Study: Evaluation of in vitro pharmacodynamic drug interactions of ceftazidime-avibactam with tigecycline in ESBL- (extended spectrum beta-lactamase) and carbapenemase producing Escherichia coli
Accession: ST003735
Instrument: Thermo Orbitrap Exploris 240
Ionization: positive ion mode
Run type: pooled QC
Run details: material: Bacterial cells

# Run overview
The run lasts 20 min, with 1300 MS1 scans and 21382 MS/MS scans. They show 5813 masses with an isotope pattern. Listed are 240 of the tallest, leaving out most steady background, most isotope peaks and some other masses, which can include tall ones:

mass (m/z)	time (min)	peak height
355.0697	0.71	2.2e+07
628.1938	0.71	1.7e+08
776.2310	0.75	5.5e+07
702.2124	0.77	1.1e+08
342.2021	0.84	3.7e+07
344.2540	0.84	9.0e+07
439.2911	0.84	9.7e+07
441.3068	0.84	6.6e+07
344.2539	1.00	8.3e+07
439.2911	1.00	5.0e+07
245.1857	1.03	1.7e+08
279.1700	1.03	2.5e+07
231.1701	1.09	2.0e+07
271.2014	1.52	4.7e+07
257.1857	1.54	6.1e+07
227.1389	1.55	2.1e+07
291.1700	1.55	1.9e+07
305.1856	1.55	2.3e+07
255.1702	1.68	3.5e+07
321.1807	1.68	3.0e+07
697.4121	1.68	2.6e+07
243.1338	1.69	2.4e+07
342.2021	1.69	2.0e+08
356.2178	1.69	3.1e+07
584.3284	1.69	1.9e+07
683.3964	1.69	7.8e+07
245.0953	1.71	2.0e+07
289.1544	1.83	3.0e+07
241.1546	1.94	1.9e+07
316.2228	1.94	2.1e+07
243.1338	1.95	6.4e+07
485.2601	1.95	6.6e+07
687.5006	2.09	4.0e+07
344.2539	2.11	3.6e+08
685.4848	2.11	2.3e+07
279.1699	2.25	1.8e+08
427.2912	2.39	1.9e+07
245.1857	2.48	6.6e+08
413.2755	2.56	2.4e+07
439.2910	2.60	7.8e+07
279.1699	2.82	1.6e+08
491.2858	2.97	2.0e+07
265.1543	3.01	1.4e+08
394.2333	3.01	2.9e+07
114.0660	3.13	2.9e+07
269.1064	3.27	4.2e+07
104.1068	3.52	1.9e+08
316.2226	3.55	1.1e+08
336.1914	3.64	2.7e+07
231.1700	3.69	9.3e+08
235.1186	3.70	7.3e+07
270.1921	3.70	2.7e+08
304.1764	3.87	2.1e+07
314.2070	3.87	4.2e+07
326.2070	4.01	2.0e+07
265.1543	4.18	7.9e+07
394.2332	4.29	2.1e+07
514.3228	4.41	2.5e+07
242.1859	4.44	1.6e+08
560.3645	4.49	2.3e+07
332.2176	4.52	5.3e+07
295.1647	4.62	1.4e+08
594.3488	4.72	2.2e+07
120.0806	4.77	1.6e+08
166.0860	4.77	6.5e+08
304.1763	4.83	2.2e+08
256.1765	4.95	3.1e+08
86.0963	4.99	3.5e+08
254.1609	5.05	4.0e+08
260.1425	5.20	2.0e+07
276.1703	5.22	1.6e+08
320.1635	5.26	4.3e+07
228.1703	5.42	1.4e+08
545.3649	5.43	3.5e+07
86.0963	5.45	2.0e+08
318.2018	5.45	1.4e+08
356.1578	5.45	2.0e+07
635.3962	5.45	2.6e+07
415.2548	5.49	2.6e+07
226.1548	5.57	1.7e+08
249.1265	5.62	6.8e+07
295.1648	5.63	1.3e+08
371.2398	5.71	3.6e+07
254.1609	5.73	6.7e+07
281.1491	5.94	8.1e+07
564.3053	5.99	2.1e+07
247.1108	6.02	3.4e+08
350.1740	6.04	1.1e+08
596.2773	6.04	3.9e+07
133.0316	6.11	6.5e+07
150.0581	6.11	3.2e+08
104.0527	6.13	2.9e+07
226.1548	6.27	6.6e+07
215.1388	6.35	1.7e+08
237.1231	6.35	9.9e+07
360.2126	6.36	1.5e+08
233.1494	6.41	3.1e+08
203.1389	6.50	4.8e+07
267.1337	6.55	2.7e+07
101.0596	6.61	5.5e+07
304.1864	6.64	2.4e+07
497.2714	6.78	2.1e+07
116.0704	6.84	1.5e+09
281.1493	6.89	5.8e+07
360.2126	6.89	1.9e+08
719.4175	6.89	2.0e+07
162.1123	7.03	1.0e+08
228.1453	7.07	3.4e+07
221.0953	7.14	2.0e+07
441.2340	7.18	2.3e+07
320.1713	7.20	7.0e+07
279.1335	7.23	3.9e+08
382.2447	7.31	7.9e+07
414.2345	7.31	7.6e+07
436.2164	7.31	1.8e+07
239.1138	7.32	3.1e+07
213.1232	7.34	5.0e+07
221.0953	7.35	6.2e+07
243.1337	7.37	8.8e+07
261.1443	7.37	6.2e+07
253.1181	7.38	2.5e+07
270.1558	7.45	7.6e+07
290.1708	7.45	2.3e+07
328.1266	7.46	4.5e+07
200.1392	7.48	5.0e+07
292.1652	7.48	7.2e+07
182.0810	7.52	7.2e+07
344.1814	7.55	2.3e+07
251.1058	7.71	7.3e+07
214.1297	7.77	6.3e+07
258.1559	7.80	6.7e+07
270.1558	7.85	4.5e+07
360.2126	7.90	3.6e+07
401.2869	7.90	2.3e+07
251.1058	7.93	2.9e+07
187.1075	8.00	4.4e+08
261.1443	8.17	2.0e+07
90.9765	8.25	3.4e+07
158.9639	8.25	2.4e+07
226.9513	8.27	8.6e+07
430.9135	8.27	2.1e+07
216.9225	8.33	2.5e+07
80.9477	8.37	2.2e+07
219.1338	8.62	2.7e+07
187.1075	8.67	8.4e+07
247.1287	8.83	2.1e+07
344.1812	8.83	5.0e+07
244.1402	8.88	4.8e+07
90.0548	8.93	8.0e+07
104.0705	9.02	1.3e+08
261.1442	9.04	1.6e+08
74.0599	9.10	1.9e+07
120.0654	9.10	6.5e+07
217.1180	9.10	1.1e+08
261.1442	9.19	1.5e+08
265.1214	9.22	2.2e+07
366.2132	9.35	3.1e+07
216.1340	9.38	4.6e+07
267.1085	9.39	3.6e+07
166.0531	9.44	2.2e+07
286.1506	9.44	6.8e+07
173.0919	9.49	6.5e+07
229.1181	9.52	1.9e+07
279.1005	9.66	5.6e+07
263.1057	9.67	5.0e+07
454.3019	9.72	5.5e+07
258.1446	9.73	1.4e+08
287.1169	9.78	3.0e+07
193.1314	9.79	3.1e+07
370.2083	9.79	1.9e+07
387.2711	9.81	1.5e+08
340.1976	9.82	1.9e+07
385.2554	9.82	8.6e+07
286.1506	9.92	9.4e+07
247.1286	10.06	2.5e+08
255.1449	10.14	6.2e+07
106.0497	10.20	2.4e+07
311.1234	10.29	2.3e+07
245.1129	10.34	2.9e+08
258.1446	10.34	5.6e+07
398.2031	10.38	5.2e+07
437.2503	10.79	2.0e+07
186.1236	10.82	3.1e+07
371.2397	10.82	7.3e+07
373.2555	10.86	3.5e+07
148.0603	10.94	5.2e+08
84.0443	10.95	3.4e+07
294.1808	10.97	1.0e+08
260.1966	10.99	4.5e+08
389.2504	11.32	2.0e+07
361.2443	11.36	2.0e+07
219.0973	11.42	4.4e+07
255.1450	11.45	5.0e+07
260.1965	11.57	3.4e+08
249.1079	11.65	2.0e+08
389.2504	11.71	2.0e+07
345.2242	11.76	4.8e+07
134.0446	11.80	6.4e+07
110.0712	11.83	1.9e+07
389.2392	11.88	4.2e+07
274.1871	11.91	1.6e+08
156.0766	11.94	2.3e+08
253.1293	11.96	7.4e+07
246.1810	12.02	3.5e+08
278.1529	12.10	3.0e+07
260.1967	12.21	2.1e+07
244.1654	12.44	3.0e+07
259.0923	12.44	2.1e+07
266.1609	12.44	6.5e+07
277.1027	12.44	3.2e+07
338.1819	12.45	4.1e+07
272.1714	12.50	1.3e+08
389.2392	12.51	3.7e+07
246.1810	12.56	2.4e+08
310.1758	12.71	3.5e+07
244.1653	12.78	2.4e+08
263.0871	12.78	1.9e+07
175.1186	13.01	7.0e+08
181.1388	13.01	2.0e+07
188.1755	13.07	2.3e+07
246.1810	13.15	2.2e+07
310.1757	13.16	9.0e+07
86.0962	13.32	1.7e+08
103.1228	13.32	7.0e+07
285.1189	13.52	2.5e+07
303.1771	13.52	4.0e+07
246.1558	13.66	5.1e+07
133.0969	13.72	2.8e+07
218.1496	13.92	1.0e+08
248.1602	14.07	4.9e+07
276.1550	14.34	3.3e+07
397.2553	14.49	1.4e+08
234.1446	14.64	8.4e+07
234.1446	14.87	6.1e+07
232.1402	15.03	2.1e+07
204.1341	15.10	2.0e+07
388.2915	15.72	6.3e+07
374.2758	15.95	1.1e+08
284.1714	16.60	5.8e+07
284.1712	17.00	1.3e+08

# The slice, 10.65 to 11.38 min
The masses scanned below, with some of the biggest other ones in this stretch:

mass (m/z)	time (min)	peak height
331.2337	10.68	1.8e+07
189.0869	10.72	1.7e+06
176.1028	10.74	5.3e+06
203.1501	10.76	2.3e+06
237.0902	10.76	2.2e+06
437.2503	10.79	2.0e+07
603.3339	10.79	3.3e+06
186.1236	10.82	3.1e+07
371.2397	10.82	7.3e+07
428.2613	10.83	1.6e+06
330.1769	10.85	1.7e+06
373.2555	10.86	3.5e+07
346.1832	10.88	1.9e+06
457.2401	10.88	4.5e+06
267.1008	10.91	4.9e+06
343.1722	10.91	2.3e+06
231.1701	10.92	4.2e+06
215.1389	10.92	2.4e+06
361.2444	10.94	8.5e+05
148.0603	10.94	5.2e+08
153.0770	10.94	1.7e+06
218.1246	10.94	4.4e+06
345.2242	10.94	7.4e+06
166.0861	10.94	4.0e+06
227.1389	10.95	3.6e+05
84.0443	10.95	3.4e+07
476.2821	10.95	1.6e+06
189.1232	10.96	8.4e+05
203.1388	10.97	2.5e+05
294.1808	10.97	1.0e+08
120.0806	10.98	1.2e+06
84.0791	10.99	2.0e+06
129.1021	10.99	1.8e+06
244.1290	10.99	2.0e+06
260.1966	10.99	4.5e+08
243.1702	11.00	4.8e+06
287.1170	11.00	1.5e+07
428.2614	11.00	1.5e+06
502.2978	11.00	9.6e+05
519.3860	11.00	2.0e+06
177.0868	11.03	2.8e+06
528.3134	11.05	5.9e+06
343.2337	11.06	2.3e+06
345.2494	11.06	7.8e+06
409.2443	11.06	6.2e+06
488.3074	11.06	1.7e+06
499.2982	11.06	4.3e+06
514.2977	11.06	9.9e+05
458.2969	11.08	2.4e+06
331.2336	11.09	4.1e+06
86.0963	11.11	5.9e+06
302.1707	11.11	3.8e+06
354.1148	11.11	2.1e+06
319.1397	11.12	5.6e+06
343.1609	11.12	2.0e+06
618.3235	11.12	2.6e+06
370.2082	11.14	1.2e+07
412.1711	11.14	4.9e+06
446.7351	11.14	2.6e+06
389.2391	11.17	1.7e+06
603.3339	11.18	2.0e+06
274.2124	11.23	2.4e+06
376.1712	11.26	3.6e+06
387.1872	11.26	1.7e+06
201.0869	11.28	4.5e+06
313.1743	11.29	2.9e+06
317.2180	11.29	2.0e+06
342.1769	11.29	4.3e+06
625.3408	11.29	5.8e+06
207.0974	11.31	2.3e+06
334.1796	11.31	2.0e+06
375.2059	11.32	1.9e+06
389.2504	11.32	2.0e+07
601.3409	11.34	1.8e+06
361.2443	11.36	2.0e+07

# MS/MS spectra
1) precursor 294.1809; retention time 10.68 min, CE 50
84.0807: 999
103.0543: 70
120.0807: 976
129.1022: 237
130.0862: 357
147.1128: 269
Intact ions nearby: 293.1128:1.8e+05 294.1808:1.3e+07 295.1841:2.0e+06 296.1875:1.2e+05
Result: Likely phenylalanyllysine, NCCCCC(NC(=O)C(N)Cc1ccccc1)C(=O)O or a close isomer (C15H23N3O3, [M+H]+).
Peak formulas, by exact mass: 84.0807 C5H10N+; 103.0543 C8H7+ (C7H17N3O3 lost); 120.0807 C8H10N+ (C7H14N2O3 lost); 129.1022 C6H13N2O+ (C9H11NO2 lost); 130.0862 C6H12NO2+ (C9H12N2O lost); 147.1128 C6H15N2O2+ (C9H9NO lost)

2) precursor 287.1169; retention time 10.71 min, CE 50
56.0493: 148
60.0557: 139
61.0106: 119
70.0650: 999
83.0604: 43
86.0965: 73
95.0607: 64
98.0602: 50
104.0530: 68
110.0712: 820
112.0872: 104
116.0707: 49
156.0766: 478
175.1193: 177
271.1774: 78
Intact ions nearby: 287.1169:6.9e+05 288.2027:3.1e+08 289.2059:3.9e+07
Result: Tentatively methionylhistidine, CSCCC(N)C(=O)NC(Cc1cnc[nH]1)C(=O)O or a related isomer (C11H18N4O3S, [M+H]+).
Peak formulas, by exact mass: 56.0493 C3H6N+; 61.0106 C2H5S+; 70.0650 C4H8N+; 83.0604 C4H7N2+; 86.0965 C5H12N+; 95.0607 C5H7N2+ (C6H12N2O3S lost); 98.0602 C5H8NO+ (C6H11N3O2S lost); 104.0530 C4H10NS+ (C7H9N3O3 lost); 110.0712 C5H8N3+ (C6H11NO3S lost); 112.0872 C5H10N3+ (C6H9NO3S lost); 116.0707 C5H10NO2+ (C6H9N3OS lost); 156.0766 C6H10N3O2+ (C5H9NOS lost); 175.1193 C6H15N4O2+ (C5H4OS lost)

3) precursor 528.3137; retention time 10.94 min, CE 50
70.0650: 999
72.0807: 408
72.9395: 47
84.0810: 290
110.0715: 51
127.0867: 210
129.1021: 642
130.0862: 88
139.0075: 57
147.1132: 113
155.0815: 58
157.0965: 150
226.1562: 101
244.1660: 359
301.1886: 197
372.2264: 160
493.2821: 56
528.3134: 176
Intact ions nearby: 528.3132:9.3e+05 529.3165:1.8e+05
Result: Likely formula C23H41N7O7 ([M+H]+, ion C23H42N7O7+).
Peak formulas, by exact mass: 70.0650 C4H8N+; 72.0807 C4H10N+; 84.0810 C5H10N+; 110.0715 C5H8N3+; 127.0867 C6H11N2O+; 129.1021 C6H13N2O+; 130.0862 C6H12NO2+; 147.1132 C6H15N2O2+; 155.0815 C7H11N2O2+; 157.0965 C7H13N2O2+; 244.1660 C11H22N3O3+; 528.3134 C23H42N7O7+ (precursor)

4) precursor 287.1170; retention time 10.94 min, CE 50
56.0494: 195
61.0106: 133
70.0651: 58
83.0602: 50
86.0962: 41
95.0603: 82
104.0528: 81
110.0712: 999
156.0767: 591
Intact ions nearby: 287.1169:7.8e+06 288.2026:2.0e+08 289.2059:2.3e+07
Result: Likely formula C11H18N4O3S ([M+H]+, ion C11H19N4O3S+).
Possible structures for C11H18N4O3S [M+H]+ (probability): methionylhistidine, CSCCC(N)C(=O)NC(Cc1cnc[nH]1)C(=O)O 0.52; something else 0.48
Peak formulas, by exact mass: 56.0494 C3H6N+; 61.0106 C2H5S+; 70.0651 C4H8N+; 83.0602 C4H7N2+; 86.0962 C5H12N+; 95.0603 C5H7N2+ (C6H12N2O3S lost); 104.0528 C4H10NS+ (C7H9N3O3 lost); 110.0712 C5H8N3+ (C6H11NO3S lost); 156.0767 C6H10N3O2+ (C5H9NOS lost)

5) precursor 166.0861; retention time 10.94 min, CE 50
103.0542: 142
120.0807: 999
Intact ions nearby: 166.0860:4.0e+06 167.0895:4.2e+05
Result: C9H11NO2, seen as [M+H]+. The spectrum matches Phenylalanine, NC(Cc1ccccc1)C(=O)O (MSI level 2). No standard was run, so an isomer is possible.
Peak formulas, by exact mass: 103.0542 C8H7+ (CH5NO2 lost); 120.0807 C8H10N+ (CH2O2 lost)

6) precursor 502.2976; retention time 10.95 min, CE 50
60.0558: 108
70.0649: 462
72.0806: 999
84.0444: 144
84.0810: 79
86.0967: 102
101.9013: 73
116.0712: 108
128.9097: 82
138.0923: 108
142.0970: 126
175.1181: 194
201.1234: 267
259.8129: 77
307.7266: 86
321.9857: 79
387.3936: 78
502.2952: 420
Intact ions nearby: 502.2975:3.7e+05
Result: Likely formula C21H39N7O7 ([M+H]+, ion C21H40N7O7+). Class: Polypeptides.
Possible structures for C21H39N7O7 [M+H]+ (probability): CC(C)C(NC(=O)C(N)CCC(=O)O)C(=O)NC(C(=O)NC(CCCNC(=N)N)C(=O)O)C(C)C (in silico) 0.10; CC(C)C(N)C(=O)NC(CCC(=O)O)C(=O)NC(C(=O)NC(CCCNC(=N)N)C(=O)O)C(C)C (in silico) 0.06; something else 0.84
Peak formulas, by exact mass: 70.0649 C4H8N+; 72.0806 C4H10N+; 84.0444 C4H6NO+; 84.0810 C5H10N+; 86.0967 C5H12N+; 116.0712 C5H10NO2+; 142.0970 C6H12N3O+; 175.1181 C6H15N4O2+; 201.1234 C9H17N2O3+; 502.2952 C21H40N7O7+ (precursor)

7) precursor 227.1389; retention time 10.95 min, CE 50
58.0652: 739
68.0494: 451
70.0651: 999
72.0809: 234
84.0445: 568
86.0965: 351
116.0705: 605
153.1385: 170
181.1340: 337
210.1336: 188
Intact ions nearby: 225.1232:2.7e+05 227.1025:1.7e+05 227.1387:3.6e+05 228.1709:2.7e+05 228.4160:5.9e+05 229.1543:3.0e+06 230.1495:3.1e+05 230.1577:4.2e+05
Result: Likely formula C11H18N2O3 ([M+H]+, ion C11H19N2O3+).
Peak formulas, by exact mass: 58.0652 C3H8N+ (C8H11NO3 lost); 68.0494 C4H6N+ (C7H13NO3 lost); 70.0651 C4H8N+ (C7H11NO3 lost); 72.0809 C4H10N+ (C7H9NO3 lost); 84.0445 C4H6NO+ (C7H13NO2 lost); 86.0965 C5H12N+ (C6H7NO3 lost); 116.0705 C5H10NO2+ (C6H9NO lost); 153.1385 C9H17N2+ (C2H2O3 lost); 181.1340 C10H17N2O+ (CH2O2 lost)

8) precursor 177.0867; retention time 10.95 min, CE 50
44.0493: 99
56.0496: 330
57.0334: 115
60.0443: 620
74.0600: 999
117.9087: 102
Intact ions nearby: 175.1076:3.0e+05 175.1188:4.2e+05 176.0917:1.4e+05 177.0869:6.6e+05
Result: Likely formula C6H12N2O4 ([M+H]+, ion C6H13N2O4+).
Possible structures for C6H12N2O4 [M+H]+ (probability): H-Thr-Gly-OH, CC(O)C(N)C(=O)NCC(=O)O 0.19; Glycyl-dl-threonine, CC(O)C(NC(=O)CN)C(=O)O 0.12; H-ser-ala-oh, CC(NC(=O)C(N)CO)C(=O)O 0.04; CNC(CO)C(=O)NCC(=O)O (in silico) 0.03; something else 0.62
Peak formulas, by exact mass: 44.0493 C2H6N+ (C4H7NO4 lost); 56.0496 C3H6N+ (C3H7NO4 lost); 57.0334 C3H5O+ (C3H8N2O3 lost); 60.0443 C2H6NO+ (C4H7NO3 lost); 74.0600 C3H8NO+ (C3H5NO3 lost)

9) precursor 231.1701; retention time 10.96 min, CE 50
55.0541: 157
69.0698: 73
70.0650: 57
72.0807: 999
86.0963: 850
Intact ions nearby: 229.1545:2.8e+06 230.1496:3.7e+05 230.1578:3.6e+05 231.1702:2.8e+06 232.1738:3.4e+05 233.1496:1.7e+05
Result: C11H22N2O3, seen as [M+H]+. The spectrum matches ValylIsoleucine, CCC(C)C(NC(=O)C(N)C(C)C)C(=O)O (MSI level 2). Stereochemistry is not determined.
Peak formulas, by exact mass: 55.0541 C4H7+ (C7H16N2O3 lost); 70.0650 C4H8N+ (C7H15NO3 lost); 72.0807 C4H10N+ (C7H13NO3 lost); 86.0963 C5H12N+ (C6H11NO3 lost)

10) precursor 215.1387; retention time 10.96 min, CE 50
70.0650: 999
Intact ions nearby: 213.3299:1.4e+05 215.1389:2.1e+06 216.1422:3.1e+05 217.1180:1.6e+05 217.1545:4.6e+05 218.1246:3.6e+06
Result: C10H18N2O3, [M+H]+: H-Pro-Val-OH or an isomer (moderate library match). CC(C)C(NC(=O)C1CCCN1)C(=O)O.
Peak formulas, by exact mass: 70.0650 C4H8N+ (C6H11NO3 lost)

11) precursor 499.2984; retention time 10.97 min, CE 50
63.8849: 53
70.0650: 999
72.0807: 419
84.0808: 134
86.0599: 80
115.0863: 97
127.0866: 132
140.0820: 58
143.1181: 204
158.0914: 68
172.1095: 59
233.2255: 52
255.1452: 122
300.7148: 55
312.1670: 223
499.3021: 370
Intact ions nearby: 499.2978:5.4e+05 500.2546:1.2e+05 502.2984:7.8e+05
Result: Likely formula C21H38N8O6 ([M+H]+, ion C21H39N8O6+).
Peak formulas, by exact mass: 70.0650 C4H8N+; 72.0807 C4H10N+; 84.0808 C5H10N+; 86.0599 C4H8NO+; 115.0863 C5H11N2O+; 127.0866 C6H11N2O+; 140.0820 C6H10N3O+; 143.1181 C7H15N2O+; 158.0914 C6H12N3O2+; 255.1452 C11H19N4O3+; 312.1670 C13H22N5O4+ (C8H17N3O2 lost); 499.3021 C21H39N8O6+ (precursor)

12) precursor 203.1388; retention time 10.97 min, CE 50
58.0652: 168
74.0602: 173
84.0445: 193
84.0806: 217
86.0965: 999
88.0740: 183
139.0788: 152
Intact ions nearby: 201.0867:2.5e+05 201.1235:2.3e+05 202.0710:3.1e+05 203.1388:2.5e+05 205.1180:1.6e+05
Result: Composition C9H19N2O3+; not identified further.
Peak formulas, by exact mass: 58.0652 C3H8N+ (C6H11NO3 lost); 74.0602 C3H8NO+ (C6H11NO2 lost); 84.0445 C4H6NO+ (C5H13NO2 lost); 84.0806 C5H10N+ (C4H9NO3 lost); 86.0965 C5H12N+ (C4H7NO3 lost)

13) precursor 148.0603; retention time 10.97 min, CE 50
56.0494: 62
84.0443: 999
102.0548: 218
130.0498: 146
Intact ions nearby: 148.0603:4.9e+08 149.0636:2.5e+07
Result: Neutral formula C5H9NO4 ([M+H]+); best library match glutamic acid, SMILES NC(CCC(=O)O)C(=O)O.
Peak formulas, by exact mass: 56.0494 C3H6N+ (C2H4O4 lost); 84.0443 C4H6NO+ (CH2O2 + H2O lost); 102.0548 C4H8NO2+ (CH2O2 lost); 130.0498 C5H8NO3+ (H2O lost)

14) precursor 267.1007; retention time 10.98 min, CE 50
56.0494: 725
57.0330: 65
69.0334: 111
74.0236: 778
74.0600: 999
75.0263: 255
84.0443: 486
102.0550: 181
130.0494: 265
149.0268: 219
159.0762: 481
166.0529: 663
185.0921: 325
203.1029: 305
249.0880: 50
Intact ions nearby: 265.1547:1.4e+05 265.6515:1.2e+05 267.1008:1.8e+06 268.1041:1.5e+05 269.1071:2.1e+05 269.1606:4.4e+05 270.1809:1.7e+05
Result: Likely formula C9H18N2O5S ([M+H]+, ion C9H19N2O5S+).
Possible structures for C9H18N2O5S [M+H]+ (probability): CC(O)C(N)C(=O)NC(CCS(C)=O)C(=O)O 0.31; something else 0.69
Peak formulas, by exact mass: 56.0494 C3H6N+; 57.0330 C3H5O+; 69.0334 C4H5O+ (C5H14N2O4S lost); 74.0236 C2H4NO2+ (C7H15NO3S lost); 74.0600 C3H8NO+ (C6H11NO4S lost); 84.0443 C4H6NO+ (C5H13NO4S lost); 102.0550 C4H8NO2+ (C5H11NO3S lost); 130.0494 C5H8NO3+ (C4H11NO2S lost); 149.0268 C5H9O3S+ (C4H10N2O2 lost); 159.0762 C6H11N2O3+ (C3H8O2S lost); 166.0529 C5H12NO3S+ (C4H7NO2 lost); 185.0921 C8H13N2O3+; 203.1029 C8H15N2O4+ (CH4OS lost)

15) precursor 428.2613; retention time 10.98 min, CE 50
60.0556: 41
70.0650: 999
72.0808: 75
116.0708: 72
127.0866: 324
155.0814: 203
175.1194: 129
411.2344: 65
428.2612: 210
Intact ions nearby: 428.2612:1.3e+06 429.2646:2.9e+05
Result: Likely formula C18H33N7O5 ([M+H]+, ion C18H34N7O5+).
Possible structures for C18H33N7O5 [M+H]+ (probability): CC(C)C(N)C(=O)NCC(=O)N1CCCC1C(=O)NC(CCCNC(=N)N)C(=O)O (in silico) 0.11; something else 0.89
Peak formulas, by exact mass: 70.0650 C4H8N+; 72.0808 C4H10N+; 116.0708 C5H10NO2+; 127.0866 C6H11N2O+; 155.0814 C7H11N2O2+; 175.1194 C6H15N4O2+; 411.2344 C18H31N6O5+ (NH3 lost); 428.2612 C18H34N7O5+ (precursor)

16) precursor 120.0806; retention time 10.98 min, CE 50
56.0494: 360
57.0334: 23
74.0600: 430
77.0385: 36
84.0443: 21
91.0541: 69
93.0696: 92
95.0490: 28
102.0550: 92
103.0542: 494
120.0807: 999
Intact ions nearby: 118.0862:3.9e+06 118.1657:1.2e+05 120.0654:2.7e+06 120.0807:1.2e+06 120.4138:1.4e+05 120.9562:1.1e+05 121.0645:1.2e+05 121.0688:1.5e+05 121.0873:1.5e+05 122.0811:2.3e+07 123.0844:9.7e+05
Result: Composition C8H10N+; not identified further. May be an in-source fragment.
Peak formulas, by exact mass: 56.0494 C3H6N+ (C5H4 lost); 77.0385 C6H5+ (C2H5N lost); 91.0541 C7H7+ (CH3N lost); 93.0696 C7H9+ (HCN lost); 103.0542 C8H7+ (NH3 lost); 120.0807 C8H10N+ (precursor)

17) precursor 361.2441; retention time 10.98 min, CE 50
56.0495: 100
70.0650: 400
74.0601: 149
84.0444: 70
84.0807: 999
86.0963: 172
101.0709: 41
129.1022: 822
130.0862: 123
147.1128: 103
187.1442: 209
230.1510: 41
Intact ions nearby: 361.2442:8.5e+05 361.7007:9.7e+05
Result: Likely formula C16H32N4O5 ([M+H]+, ion C16H33N4O5+).
Possible structures for C16H32N4O5 [M+H]+ (probability): Thr-Lys-Leu, CC(C)CC(NC(=O)C(CCCCN)NC(=O)C(N)C(C)O)C(=O)O 0.27; Thr-Lys-Ile, CCC(C)C(NC(=O)C(CCCCN)NC(=O)C(N)C(C)O)C(=O)O 0.05; something else 0.68
Peak formulas, by exact mass: 56.0495 C3H6N+; 70.0650 C4H8N+; 74.0601 C3H8NO+; 84.0444 C4H6NO+; 84.0807 C5H10N+; 86.0963 C5H12N+; 101.0709 C4H9N2O+; 129.1022 C6H13N2O+; 130.0862 C6H12NO2+; 147.1128 C6H15N2O2+; 187.1442 C9H19N2O2+ (C7H14N2O3 lost)

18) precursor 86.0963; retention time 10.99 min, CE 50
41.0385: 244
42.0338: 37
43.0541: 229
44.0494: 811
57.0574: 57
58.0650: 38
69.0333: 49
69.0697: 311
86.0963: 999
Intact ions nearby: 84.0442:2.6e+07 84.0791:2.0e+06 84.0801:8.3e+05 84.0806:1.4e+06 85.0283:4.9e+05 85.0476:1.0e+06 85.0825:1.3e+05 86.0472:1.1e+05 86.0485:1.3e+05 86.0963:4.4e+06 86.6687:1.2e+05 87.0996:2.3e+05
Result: Composition C5H12N+; not identified further. May be an in-source fragment.
Peak formulas, by exact mass: 41.0385 C3H5+ (C2H7N lost); 42.0338 C2H4N+ (C3H8 lost); 43.0541 C3H7+ (C2H5N lost); 44.0494 C2H6N+ (C3H6 lost); 58.0650 C3H8N+ (C2H4 lost); 69.0697 C5H9+ (NH3 lost); 86.0963 C5H12N+ (precursor)

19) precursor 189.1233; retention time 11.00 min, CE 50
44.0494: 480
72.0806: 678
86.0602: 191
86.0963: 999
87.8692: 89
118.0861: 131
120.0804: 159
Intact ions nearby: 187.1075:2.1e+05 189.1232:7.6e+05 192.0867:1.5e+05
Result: Composition C8H17N2O3+; not identified further. May be an in-source fragment.
Peak formulas, by exact mass: 44.0494 C2H6N+ (C6H11NO3 lost); 72.0806 C4H10N+ (C4H7NO3 lost); 86.0602 C4H8NO+ (C4H9NO2 lost); 86.0963 C5H12N+ (C3H5NO3 lost); 118.0861 C5H12NO2+ (C3H5NO lost)

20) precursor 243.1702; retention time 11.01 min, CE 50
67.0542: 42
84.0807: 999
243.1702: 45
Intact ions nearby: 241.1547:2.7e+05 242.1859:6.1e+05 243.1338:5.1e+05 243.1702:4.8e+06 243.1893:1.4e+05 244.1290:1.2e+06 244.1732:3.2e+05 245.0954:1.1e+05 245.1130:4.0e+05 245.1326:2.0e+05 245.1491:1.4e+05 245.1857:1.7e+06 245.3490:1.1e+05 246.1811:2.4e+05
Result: Composition C12H23N2O3+; not identified further.
Peak formulas, by exact mass: 67.0542 C5H7+ (C7H16N2O3 lost); 84.0807 C5H10N+ (C7H13NO3 lost); 243.1702 C12H23N2O3+ (precursor)

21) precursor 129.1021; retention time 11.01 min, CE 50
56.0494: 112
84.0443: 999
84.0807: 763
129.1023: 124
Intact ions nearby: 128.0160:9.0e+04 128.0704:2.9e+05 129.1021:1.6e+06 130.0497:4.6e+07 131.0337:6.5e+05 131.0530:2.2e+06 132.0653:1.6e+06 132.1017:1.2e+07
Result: Composition C6H13N2O+; not identified further. May be an in-source fragment.
Peak formulas, by exact mass: 56.0494 C3H6N+ (C3H7NO lost); 84.0443 C4H6NO+ (C2H7N lost); 84.0807 C5H10N+ (CH3NO lost); 129.1023 C6H13N2O+ (precursor)

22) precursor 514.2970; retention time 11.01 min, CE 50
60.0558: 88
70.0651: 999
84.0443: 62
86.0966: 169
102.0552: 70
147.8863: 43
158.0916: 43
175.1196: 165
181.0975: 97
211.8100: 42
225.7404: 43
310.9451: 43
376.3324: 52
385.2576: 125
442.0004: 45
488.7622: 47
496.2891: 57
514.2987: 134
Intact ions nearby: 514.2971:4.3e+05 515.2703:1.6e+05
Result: Likely formula C22H39N7O7 ([M+H]+, ion C22H40N7O7+).
Peak formulas, by exact mass: 70.0651 C4H8N+; 84.0443 C4H6NO+; 86.0966 C5H12N+; 102.0552 C4H8NO2+; 158.0916 C6H12N3O2+; 175.1196 C6H15N4O2+; 181.0975 C9H13N2O2+; 514.2987 C22H40N7O7+ (precursor)

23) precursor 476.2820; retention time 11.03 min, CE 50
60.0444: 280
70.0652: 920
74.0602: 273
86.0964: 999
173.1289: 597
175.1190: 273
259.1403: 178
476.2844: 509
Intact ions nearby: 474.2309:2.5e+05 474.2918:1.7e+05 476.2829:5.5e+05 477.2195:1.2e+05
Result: Composition C19H38N7O7+; not identified further.
Peak formulas, by exact mass: 60.0444 C2H6NO+; 70.0652 C4H8N+; 74.0602 C3H8NO+; 86.0964 C5H12N+; 173.1289 C8H17N2O2+; 175.1190 C6H15N4O2+; 259.1403 C10H19N4O4+; 476.2844 C19H38N7O7+ (precursor)

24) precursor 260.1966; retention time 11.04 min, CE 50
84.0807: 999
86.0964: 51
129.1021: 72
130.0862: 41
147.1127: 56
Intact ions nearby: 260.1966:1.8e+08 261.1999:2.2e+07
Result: C12H25N3O3, seen as [M+H]+. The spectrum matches H-Lys-Leu-OH, CC(C)CC(NC(=O)C(N)CCCCN)C(=O)O (MSI level 2). Stereochemistry is not determined.
Peak formulas, by exact mass: 84.0807 C5H10N+ (C7H16N2O3 lost); 86.0964 C5H12N+ (C7H14N2O3 lost); 129.1021 C6H13N2O+ (C6H13NO2 lost); 130.0862 C6H12NO2+ (C6H14N2O lost); 147.1127 C6H15N2O2+ (C6H11NO lost)

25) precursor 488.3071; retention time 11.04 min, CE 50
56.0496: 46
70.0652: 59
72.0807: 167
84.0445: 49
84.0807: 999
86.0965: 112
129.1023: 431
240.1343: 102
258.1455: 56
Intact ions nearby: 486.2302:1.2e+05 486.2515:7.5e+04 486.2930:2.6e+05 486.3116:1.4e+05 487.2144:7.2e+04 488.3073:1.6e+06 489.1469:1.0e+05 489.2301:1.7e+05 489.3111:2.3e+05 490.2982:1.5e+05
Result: Composition C22H42N5O7+; not identified further.
Peak formulas, by exact mass: 56.0496 C3H6N+; 70.0652 C4H8N+; 72.0807 C4H10N+; 84.0445 C4H6NO+; 84.0807 C5H10N+; 86.0965 C5H12N+; 129.1023 C6H13N2O+; 240.1343 C11H18N3O3+

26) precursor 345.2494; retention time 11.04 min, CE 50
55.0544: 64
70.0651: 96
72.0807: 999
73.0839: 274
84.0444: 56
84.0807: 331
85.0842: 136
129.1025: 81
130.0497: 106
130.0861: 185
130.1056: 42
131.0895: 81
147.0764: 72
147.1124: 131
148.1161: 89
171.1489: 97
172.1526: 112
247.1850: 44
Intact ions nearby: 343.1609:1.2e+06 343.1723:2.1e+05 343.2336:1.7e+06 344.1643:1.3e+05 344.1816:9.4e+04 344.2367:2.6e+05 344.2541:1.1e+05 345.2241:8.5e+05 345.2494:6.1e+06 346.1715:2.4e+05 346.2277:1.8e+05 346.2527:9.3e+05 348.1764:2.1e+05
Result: Likely formula C16H32N4O4 ([M+H]+, ion C16H33N4O4+).
Possible structures for C16H32N4O4 [M+H]+ (probability): valylvalyllysine, CC(C)C(N)C(=O)NC(C(=O)NC(CCCCN)C(=O)O)C(C)C 0.48; something else 0.52
Peak formulas, by exact mass: 55.0544 C4H7+; 70.0651 C4H8N+; 72.0807 C4H10N+; 84.0444 C4H6NO+; 84.0807 C5H10N+; 129.1025 C6H13N2O+; 130.0497 C5H8NO3+; 130.0861 C6H12NO2+; 147.0764 C5H11N2O3+ (C11H22N2O lost); 147.1124 C6H15N2O2+ (C10H18N2O2 lost); 171.1489 C9H19N2O+ (C7H14N2O3 lost)

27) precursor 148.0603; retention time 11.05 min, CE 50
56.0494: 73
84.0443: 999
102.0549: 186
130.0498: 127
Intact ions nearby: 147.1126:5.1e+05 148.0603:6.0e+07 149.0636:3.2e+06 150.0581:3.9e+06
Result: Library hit: glutamic acid; C5H9NO4; [M+H]+; C(CC(=O)O)C(N)C(=O)O.
Peak formulas, by exact mass: 56.0494 C3H6N+ (C2H4O4 lost); 84.0443 C4H6NO+ (CH2O2 + H2O lost); 102.0549 C4H8NO2+ (CH2O2 lost); 130.0498 C5H8NO3+ (H2O lost)

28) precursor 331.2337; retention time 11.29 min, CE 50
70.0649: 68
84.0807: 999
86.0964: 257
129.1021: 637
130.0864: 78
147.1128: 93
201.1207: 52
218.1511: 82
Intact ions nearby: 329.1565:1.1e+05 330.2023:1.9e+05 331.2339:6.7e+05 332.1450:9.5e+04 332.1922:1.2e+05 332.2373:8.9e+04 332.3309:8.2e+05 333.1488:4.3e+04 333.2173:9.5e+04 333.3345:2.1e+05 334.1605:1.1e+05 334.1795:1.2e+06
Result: Tentatively Lys-Ala-Leu, CC(C)CC(NC(=O)C(C)NC(=O)C(N)CCCCN)C(=O)O or a related isomer (C15H30N4O4, [M+H]+).
Peak formulas, by exact mass: 70.0649 C4H8N+; 84.0807 C5H10N+; 86.0964 C5H12N+; 129.1021 C6H13N2O+; 130.0864 C6H12NO2+; 147.1128 C6H15N2O2+ (C9H16N2O2 lost)

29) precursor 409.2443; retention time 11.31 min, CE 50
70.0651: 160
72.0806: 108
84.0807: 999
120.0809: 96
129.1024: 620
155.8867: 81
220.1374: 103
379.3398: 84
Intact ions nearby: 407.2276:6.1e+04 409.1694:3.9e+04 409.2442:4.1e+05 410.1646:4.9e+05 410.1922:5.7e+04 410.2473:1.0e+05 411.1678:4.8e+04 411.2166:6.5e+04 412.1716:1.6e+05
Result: Tentatively Lys-Val-Tyr, CC(C)C(NC(=O)C(N)CCCCN)C(=O)NC(Cc1ccc(O)cc1)C(=O)O or a related isomer (C20H32N4O5, [M+H]+).
Peak formulas, by exact mass: 70.0651 C4H8N+; 72.0806 C4H10N+; 84.0807 C5H10N+; 120.0809 C8H10N+; 129.1024 C6H13N2O+

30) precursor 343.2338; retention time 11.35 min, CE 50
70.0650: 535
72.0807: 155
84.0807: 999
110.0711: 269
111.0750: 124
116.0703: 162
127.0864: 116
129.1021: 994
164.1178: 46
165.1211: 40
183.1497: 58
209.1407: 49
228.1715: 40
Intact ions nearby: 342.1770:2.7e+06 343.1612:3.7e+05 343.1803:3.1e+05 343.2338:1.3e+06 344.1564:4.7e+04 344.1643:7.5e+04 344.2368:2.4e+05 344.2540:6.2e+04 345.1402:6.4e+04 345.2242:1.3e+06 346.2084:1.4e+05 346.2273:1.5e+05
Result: Tentatively Lys-Val-Pro, CC(C)C(NC(=O)C(N)CCCCN)C(=O)N1CCCC1C(=O)O or a related isomer (C16H30N4O4, [M+H]+).
Possible structures for C16H30N4O4 [M+H]+ (probability): Lys-Val-Pro, CC(C)C(NC(=O)C(N)CCCCN)C(=O)N1CCCC1C(=O)O 0.38; Val-Lys-Pro, CC(C)C(N)C(=O)NC(CCCCN)C(=O)N1CCCC1C(=O)O 0.03; something else 0.59
Peak formulas, by exact mass: 70.0650 C4H8N+; 72.0807 C4H10N+; 84.0807 C5H10N+; 110.0711 C5H8N3+; 116.0703 C5H10NO2+; 127.0864 C6H11N2O+; 129.1021 C6H13N2O+; 164.1178 C9H14N3+ (C7H17NO4 lost); 183.1497 C10H19N2O+ (C6H12N2O3 lost)

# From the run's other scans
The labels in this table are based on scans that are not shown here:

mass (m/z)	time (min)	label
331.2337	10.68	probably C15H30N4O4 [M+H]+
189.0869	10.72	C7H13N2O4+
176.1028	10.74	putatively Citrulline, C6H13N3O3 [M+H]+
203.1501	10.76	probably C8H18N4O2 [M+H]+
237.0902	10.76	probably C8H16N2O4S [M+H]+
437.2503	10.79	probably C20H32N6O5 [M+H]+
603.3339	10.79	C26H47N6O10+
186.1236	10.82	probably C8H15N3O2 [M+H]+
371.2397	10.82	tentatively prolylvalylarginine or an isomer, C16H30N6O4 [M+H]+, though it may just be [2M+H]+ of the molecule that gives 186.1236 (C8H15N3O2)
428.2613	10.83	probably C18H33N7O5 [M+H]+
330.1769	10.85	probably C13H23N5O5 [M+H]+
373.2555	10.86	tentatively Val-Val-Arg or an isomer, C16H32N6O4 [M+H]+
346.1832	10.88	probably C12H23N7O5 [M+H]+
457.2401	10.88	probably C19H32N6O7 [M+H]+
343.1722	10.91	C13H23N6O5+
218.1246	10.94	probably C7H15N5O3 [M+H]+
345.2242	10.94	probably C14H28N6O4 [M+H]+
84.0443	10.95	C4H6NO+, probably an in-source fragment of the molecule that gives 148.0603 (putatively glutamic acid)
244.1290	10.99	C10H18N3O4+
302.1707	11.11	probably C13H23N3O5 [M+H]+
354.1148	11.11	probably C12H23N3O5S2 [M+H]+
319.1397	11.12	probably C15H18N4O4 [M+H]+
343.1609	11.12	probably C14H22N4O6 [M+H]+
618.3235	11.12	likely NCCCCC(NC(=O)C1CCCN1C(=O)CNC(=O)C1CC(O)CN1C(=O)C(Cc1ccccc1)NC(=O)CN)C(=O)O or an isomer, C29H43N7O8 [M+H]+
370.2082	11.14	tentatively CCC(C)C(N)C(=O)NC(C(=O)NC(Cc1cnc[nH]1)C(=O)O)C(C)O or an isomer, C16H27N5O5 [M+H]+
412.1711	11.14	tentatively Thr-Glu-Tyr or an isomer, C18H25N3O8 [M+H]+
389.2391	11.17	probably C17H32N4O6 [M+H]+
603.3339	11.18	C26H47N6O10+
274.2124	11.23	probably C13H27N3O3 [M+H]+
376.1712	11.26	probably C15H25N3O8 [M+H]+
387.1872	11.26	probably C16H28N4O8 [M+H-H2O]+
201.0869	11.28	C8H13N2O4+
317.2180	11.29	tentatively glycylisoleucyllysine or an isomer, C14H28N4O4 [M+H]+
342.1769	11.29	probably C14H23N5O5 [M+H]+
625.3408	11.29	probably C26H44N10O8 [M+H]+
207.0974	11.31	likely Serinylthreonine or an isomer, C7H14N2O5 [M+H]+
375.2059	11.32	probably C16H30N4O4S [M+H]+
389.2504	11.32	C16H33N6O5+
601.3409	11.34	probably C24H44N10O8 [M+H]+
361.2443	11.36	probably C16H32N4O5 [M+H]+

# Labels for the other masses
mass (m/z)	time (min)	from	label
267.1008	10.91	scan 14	probably C9H18N2O5S [M+H]+
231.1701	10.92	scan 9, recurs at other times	putatively ValylIsoleucine or an isomer, C11H22N2O3 [M+H]+ (perhaps background, or a peak's tail)
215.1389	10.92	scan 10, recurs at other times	tentatively H-Pro-Val-OH or an isomer, C10H18N2O3 [M+H]+ (perhaps background, or a peak's tail)
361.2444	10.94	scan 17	probably C16H32N4O5 [M+H]+
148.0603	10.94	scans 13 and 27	putatively glutamic acid, C5H9NO4 [M+H]+
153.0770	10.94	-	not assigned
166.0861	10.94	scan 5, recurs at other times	putatively Phenylalanine, C9H11NO2 [M+H]+ (perhaps background, or a peak's tail)
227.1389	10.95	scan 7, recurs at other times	probably C11H18N2O3 [M+H]+ (perhaps background, or a peak's tail)
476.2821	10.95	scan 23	C19H38N7O7+
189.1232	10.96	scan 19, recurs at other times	C8H17N2O3+ (perhaps background, or a peak's tail)
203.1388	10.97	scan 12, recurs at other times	C9H19N2O3+ (perhaps background, or a peak's tail)
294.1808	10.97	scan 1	likely phenylalanyllysine or an isomer, C15H23N3O3 [M+H]+
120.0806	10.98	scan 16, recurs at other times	C8H10N+ (perhaps background, or a peak's tail)
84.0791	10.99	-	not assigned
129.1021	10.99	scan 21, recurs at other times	C6H13N2O+ (perhaps background, or a peak's tail)
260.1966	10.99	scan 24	putatively H-Lys-Leu-OH or an isomer, C12H25N3O3 [M+H]+
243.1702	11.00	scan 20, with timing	probably [M+H-NH3]+ of the molecule that gives 260.1966 (putatively H-Lys-Leu-OH or an isomer)
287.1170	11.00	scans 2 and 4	tentatively methionylhistidine or an isomer, C11H18N4O3S [M+H]+
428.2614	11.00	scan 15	probably C18H33N7O5 [M+H]+
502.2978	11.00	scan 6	probably C21H39N7O7 [M+H]+
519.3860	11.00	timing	probably [2M+H]+ of the molecule that gives 260.1966 (putatively H-Lys-Leu-OH or an isomer)
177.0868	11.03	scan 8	probably C6H12N2O4 [M+H]+
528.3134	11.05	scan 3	probably C23H41N7O7 [M+H]+
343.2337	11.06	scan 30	tentatively Lys-Val-Pro or an isomer, C16H30N4O4 [M+H]+
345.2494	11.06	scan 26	probably C16H32N4O4 [M+H]+
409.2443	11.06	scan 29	tentatively Lys-Val-Tyr or an isomer, C20H32N4O5 [M+H]+
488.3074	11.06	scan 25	C22H42N5O7+
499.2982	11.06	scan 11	probably C21H38N8O6 [M+H]+
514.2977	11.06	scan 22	probably C22H39N7O7 [M+H]+
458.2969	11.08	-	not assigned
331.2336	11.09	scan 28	tentatively Lys-Ala-Leu or an isomer, C15H30N4O4 [M+H]+
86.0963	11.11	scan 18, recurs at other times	C5H12N+ (perhaps background, or a peak's tail)
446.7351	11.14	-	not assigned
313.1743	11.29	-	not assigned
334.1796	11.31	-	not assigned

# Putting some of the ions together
- At 10.94 min, 2 masses probably come from one molecule, putatively glutamic acid (C5H9NO4): 148.0603 [M+H]+ and 84.0443 fragment.
- At 10.99 min, 3 masses probably come from one molecule, putatively H-Lys-Leu-OH or an isomer (C12H25N3O3): 260.1966 [M+H]+, 519.3860 [2M+H]+ and 243.1702 [M+H-NH3]+.